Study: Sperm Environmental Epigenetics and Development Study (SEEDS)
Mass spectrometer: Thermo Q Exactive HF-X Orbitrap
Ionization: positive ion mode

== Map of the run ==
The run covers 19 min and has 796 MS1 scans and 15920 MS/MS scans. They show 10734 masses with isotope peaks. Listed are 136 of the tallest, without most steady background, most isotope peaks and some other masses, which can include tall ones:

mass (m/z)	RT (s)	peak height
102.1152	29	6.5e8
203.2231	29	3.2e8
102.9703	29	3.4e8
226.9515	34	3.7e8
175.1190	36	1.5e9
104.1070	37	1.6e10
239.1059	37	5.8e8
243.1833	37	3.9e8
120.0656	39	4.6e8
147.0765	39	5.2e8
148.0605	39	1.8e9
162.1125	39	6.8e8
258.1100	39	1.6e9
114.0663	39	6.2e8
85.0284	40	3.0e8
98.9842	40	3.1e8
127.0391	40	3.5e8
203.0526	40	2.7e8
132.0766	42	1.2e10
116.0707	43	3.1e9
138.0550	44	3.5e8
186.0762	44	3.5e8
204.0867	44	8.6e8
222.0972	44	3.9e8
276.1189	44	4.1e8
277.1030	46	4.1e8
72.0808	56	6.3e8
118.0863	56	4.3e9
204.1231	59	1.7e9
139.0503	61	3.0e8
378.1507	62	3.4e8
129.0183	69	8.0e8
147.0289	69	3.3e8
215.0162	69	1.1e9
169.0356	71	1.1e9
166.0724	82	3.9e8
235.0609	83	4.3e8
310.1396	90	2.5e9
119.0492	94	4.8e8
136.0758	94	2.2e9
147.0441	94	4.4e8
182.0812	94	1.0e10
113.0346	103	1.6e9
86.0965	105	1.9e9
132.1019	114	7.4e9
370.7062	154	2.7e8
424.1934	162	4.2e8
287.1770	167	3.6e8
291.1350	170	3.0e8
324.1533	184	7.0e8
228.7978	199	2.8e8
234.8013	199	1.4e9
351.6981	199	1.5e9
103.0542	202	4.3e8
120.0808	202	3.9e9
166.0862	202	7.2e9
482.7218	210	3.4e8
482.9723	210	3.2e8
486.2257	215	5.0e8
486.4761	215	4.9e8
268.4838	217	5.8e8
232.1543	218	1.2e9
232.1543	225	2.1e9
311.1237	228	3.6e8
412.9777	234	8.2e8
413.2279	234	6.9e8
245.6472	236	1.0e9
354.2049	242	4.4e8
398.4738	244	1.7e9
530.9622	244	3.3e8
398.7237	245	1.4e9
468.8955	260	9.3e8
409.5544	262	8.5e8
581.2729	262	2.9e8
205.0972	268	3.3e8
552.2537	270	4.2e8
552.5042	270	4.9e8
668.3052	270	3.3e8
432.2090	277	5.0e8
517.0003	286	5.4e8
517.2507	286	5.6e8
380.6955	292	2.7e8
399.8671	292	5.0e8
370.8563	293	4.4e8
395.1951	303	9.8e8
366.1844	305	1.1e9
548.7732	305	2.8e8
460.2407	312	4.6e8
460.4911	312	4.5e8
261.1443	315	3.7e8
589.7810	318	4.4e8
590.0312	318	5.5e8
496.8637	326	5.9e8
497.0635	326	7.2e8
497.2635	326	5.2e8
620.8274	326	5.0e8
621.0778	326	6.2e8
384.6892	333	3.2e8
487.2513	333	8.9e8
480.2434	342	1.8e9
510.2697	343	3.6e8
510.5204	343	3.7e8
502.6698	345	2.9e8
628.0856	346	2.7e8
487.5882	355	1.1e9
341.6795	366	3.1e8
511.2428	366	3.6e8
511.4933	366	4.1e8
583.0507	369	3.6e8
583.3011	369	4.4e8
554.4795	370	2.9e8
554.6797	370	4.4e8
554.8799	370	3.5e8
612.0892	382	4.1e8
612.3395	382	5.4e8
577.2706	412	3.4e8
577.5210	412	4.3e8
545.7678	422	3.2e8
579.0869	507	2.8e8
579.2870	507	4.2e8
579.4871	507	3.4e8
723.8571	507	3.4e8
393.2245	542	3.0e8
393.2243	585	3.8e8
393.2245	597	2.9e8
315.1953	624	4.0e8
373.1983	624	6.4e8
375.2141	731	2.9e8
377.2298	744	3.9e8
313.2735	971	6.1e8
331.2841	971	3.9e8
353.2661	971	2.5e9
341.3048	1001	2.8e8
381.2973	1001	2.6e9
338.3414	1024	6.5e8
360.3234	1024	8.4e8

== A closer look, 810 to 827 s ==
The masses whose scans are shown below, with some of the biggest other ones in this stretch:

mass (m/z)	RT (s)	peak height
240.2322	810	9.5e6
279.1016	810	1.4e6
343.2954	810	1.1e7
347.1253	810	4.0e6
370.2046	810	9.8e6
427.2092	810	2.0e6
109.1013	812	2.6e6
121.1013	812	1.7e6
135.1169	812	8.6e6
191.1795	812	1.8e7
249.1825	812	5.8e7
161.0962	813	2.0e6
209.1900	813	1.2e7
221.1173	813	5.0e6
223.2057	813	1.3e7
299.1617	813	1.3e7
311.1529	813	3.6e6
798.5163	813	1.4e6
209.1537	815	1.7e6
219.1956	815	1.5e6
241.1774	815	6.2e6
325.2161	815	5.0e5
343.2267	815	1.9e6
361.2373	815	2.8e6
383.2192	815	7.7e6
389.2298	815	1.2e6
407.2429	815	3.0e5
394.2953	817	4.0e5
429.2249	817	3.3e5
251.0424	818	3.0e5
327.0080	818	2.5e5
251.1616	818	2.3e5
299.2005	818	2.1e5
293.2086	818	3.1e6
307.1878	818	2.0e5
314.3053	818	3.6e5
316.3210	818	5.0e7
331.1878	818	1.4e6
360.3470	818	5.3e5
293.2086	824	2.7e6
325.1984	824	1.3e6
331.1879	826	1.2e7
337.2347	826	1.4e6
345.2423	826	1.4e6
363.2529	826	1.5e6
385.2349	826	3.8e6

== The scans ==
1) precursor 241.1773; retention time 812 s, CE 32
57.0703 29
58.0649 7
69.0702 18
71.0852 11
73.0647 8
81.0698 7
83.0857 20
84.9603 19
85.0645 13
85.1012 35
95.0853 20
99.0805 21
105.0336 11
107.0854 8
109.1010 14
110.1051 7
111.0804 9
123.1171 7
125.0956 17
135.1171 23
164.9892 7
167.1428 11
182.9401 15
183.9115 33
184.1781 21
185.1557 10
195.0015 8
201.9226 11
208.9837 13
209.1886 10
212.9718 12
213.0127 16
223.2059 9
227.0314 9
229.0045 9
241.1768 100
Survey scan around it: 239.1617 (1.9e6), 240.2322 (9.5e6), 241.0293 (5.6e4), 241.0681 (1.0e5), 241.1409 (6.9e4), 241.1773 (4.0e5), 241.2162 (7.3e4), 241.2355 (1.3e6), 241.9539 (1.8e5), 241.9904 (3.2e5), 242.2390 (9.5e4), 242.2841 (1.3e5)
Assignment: Low-mass fragments fit 85.1012 C6H13+, 73.0647 C4H9O+, 71.0852 C5H11+, 57.0703 C4H9+. The spectrum may be mixed.

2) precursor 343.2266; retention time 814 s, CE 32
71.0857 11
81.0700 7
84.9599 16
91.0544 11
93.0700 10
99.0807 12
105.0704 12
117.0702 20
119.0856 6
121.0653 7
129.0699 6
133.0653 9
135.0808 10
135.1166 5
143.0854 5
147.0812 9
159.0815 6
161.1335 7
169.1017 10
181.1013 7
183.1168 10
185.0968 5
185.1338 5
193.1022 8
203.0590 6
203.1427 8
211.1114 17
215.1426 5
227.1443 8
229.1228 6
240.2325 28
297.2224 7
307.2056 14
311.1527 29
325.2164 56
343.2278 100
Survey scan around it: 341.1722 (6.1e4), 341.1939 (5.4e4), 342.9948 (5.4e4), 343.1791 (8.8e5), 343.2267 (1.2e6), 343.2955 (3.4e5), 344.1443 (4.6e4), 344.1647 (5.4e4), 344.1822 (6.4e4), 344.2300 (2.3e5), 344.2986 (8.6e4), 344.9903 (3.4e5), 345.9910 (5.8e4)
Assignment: Ion formula C22H31O3+; adduct and structure open. Confidence 0.99.
Peak formulas, by exact mass:
  71.0857 C5H11+
  81.0700 C6H9+
  91.0544 C7H7+
  93.0700 C7H9+
  99.0807 C6H11O+
  105.0704 C8H9+
  117.0702 C9H9+
  119.0856 C9H11+
  121.0653 C8H9O+
  129.0699 C10H9+
  133.0653 C9H9O+
  135.0808 C9H11O+
  135.1166 C10H15+
  143.0854 C11H11+
  147.0812 C10H11O+
  159.0815 C11H11O+
  161.1335 C12H17+
  169.1017 C13H13+
  181.1013 C14H13+
  183.1168 C14H15+
  185.0968 C13H13O+
  203.1427 C14H19O+
  211.1114 C15H15O+
  215.1426 C15H19O+
  229.1228 C15H17O2+
  297.2224 C21H29O+
  307.2056 C22H27O+
  325.2164 C22H29O2+
  343.2278 precursor

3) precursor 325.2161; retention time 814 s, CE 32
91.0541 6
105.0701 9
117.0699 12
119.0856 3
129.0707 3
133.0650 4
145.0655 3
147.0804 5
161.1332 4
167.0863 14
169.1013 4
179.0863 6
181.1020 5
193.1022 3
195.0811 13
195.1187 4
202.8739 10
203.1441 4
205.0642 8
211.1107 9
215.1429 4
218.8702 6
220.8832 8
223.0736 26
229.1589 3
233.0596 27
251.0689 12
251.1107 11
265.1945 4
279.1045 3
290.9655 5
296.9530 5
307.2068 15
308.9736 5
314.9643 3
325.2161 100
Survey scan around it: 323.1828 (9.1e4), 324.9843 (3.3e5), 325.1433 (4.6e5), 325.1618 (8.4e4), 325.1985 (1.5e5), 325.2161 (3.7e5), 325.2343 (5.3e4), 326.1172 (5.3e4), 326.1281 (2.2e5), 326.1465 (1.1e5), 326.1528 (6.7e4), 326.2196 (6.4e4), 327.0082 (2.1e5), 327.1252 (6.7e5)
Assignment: Ion formula C22H29O2+; adduct and structure open. This scan alone may not settle the call. The spectrum may be mixed.

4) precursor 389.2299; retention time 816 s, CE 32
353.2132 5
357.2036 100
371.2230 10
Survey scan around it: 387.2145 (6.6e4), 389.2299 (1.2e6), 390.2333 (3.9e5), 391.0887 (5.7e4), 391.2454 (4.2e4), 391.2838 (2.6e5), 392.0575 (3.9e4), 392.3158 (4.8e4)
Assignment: Likely formula C21H34O5 ([M+Na]+, ion C21H34NaO5+). Confidence 0.89.
Peak formulas, by exact mass:
  357.2036 C20H30NaO4+

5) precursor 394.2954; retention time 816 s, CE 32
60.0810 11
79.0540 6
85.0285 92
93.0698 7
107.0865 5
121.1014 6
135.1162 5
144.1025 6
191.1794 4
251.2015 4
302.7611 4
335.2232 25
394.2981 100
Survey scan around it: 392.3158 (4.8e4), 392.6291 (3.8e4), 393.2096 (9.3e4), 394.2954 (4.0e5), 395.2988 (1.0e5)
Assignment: [M+H]+ of CAR 16:3, C23H39NO4 (rule-based lipid annotation).
Peak formulas, by exact mass:
  60.0810 C3H10N+
  79.0540 C6H7+
  85.0285 C4H5O2+
  93.0698 C7H9+
  107.0865 C8H11+
  121.1014 C9H13+
  135.1162 C10H15+
  144.1025 C7H14NO2+
  191.1794 C14H23+
  251.2015 C16H27O2+
  335.2232 C20H31O4+
  394.2981 precursor

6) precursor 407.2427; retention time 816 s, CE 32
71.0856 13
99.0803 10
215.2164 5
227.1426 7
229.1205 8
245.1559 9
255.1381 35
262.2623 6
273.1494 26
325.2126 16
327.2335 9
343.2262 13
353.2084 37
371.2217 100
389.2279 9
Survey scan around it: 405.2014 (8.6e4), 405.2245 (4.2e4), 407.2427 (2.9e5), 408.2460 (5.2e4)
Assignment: Likely formula C23H34O6 ([M+H]+, ion C23H35O6+). Confidence 0.86.
Peak formulas, by exact mass:
  71.0856 C5H11+
  99.0803 C6H11O+
  227.1426 C16H19O+
  273.1494 C17H21O3+
  343.2262 C22H31O3+
  371.2217 C23H31O4+

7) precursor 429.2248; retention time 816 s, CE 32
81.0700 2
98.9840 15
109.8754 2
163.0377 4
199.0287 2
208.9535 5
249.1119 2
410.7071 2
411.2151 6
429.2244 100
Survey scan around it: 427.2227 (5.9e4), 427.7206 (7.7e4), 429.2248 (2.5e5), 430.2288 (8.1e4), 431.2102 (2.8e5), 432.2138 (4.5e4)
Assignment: Best ion formula, uncertain: C23H34NaO6+. This ion alone may not settle the call. Confidence 0.78.
Peak formulas, by exact mass:
  81.0700 C6H9+
  163.0377 C7H8NaO3+
  249.1119 C14H17O4+
  411.2151 C23H32NaO5+
  429.2244 precursor

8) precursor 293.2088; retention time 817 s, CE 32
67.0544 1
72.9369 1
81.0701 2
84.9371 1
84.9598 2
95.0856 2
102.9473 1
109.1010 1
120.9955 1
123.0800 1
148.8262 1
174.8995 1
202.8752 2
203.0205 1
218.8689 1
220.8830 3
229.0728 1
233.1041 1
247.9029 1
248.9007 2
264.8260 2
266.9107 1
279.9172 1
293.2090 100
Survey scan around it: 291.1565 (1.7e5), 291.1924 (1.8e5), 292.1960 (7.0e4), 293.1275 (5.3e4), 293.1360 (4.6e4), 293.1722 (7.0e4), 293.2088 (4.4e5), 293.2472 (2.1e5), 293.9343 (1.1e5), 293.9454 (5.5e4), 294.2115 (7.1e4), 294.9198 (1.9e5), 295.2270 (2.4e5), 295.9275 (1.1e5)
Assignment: Likely inorganic or metal-containing ion. This scan alone may not settle the call. Confidence 0.78. The spectrum may be mixed.

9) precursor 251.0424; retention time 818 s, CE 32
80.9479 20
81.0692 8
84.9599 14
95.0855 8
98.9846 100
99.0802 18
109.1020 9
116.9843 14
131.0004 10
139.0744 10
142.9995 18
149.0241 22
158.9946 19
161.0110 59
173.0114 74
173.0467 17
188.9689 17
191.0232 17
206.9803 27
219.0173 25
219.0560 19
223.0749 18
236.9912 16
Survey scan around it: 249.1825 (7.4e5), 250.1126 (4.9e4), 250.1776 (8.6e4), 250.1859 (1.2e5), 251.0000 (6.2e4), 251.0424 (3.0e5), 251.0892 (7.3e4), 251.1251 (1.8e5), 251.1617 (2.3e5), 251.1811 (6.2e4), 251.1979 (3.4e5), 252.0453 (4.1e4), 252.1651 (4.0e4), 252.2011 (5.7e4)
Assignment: Likely metal adduct ion. Confidence 0.53. The spectrum may be mixed.

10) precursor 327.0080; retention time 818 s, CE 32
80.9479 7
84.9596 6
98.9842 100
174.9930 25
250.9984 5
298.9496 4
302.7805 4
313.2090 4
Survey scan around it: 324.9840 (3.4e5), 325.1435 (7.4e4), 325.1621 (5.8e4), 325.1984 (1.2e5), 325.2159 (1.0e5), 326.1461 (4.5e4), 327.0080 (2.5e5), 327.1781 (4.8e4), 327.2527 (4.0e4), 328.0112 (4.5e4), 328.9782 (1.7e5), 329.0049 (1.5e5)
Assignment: Best ion formula, uncertain: C9H19Cl3O4P+. The call may need more than this one scan. Confidence 0.80.

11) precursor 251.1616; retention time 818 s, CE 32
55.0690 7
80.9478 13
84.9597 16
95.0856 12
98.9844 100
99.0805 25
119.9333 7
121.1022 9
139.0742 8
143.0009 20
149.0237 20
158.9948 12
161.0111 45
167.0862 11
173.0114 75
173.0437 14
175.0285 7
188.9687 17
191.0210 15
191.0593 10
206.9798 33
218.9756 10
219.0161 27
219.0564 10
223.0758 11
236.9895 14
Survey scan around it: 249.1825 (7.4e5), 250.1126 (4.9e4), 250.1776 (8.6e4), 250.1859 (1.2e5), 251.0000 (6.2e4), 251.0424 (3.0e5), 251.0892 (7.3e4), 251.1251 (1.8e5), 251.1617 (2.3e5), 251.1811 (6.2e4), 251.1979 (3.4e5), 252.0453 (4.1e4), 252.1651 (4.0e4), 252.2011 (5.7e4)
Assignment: Best ion formula, uncertain: C13H24NaO3+. This ion alone may not settle the call. Much of the strong signal is not assigned to this ion. The spectrum may be mixed.

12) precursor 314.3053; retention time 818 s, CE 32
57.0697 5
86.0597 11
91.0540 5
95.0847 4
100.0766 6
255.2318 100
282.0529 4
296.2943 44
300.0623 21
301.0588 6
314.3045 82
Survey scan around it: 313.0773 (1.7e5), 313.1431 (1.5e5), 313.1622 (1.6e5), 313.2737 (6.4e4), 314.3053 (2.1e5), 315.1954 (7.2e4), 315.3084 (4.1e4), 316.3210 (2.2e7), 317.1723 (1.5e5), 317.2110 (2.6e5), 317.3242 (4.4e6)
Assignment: Ion formula C19H40NO2+; adduct and structure open. Confidence 0.98.
Peak formulas, by exact mass:
  57.0697 C4H9+
  86.0597 C4H8NO+
  91.0540 C7H7+
  95.0847 C7H11+
  100.0766 C5H10NO+
  255.2318 C16H31O2+
  296.2943 C19H38NO+
  314.3045 precursor

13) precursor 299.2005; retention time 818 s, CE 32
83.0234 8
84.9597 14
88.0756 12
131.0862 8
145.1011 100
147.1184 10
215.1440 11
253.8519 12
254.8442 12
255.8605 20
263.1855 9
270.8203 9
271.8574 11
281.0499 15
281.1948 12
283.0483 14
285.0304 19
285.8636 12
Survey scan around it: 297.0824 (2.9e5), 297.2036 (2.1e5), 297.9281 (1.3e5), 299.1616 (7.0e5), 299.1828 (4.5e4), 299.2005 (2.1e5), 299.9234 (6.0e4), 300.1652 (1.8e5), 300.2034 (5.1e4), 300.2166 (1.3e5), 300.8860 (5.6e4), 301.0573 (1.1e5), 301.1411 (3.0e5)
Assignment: Low-mass fragments fit 145.1011 C11H13+, 131.0862 C10H11+, 88.0756 C4H10NO+. The spectrum may be mixed.

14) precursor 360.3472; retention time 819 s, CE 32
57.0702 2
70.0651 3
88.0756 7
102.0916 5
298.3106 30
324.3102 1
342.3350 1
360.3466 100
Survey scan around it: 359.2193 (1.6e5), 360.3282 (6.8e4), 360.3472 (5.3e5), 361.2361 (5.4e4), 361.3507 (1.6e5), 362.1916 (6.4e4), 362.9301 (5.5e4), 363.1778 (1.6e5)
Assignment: Ion formula C21H46NO3+; adduct and structure open. Confidence 0.99. Likely class: Organonitrogen compounds.
Peak formulas, by exact mass:
  57.0702 C4H9+
  70.0651 C4H8N+
  88.0756 C4H10NO+
  102.0916 C5H12NO+
  298.3106 C19H40NO+
  360.3466 precursor

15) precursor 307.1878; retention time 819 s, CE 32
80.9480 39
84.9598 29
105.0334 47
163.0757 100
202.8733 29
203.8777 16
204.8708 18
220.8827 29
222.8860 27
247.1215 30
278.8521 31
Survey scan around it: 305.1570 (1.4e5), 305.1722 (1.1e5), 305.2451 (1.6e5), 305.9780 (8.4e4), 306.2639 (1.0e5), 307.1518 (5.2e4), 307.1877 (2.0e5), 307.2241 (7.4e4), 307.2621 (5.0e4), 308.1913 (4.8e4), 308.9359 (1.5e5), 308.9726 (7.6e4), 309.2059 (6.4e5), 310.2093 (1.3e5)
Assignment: Best ion formula, uncertain: C16H28NaO4+. This ion alone may not settle the call.

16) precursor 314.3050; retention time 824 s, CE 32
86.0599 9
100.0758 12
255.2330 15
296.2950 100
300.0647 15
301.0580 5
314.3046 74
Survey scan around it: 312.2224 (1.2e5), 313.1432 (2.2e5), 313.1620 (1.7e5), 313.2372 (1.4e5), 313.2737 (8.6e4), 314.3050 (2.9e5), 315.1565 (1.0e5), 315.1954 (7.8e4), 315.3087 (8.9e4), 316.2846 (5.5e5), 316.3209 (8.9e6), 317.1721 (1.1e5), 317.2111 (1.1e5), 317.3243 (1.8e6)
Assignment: Ion formula C19H40NO2+; adduct and structure open. Confidence 0.98.
Peak formulas, by exact mass:
  86.0599 C4H8NO+
  100.0758 C5H10NO+
  255.2330 C16H31O2+
  296.2950 C19H38NO+
  314.3046 precursor

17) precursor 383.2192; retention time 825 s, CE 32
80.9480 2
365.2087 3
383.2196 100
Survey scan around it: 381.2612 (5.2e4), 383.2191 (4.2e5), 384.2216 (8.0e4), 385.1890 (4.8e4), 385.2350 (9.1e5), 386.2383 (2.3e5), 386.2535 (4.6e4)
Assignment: Best ion formula, uncertain: C22H32NaO4+. Confidence 0.83.
Peak formulas, by exact mass:
  365.2087 C22H30NaO3+
  383.2196 precursor

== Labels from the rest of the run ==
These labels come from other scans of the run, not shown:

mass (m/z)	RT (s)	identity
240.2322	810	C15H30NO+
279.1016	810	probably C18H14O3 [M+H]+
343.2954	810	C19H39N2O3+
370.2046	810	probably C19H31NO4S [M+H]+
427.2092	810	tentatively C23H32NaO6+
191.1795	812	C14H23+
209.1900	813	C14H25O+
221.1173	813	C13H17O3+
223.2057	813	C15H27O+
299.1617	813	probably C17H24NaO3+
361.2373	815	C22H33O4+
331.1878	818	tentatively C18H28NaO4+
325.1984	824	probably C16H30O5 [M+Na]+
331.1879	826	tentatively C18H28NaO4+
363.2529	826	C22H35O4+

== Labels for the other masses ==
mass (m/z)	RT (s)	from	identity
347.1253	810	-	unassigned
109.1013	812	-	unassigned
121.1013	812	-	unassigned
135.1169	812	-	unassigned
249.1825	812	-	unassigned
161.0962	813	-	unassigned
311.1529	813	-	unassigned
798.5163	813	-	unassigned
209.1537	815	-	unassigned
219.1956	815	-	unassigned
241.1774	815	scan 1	unassigned
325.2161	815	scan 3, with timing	probably [M+H-2H2O]+ of the molecule that gives 361.2373 (C22H32O4)
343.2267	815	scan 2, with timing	probably [M+H-H2O]+ of the molecule that gives 361.2373 (C22H32O4)
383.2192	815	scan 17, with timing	probably [M+Na]+ of the molecule that gives 361.2373 (C22H32O4)
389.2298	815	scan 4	probably C21H34O5 [M+Na]+
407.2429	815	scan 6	probably C23H34O6 [M+H]+
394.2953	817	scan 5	CAR 16:3, C23H39NO4 [M+H]+
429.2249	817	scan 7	tentatively C23H34NaO6+
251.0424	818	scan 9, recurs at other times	probably a metal adduct ion (perhaps background, or a peak's tail)
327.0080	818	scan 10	tentatively C9H19Cl3O4P+
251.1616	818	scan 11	tentatively C13H24NaO3+ (the spectrum may be mixed)
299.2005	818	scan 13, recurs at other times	unassigned (perhaps background, or a peak's tail)
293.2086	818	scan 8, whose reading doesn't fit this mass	unassigned
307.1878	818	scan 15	tentatively C16H28NaO4+
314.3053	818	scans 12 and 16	C19H40NO2+
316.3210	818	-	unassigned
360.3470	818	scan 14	C21H46NO3+
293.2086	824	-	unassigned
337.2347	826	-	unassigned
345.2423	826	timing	probably [M+H-H2O]+ of the molecule that gives 363.2529 (C22H34O4)
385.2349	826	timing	probably [M+Na]+ of the molecule that gives 363.2529 (C22H34O4)

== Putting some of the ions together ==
- At 815 s, 4 masses probably come from one molecule, C22H32O4: 361.2373 [M+H]+, 383.2192 [M+Na]+, 343.2267 [M+H-H2O]+ and 325.2161 [M+H-2H2O]+.
- At 826 s, 3 masses probably come from one molecule, C22H34O4: 363.2529 [M+H]+, 385.2349 [M+Na]+ and 345.2423 [M+H-H2O]+.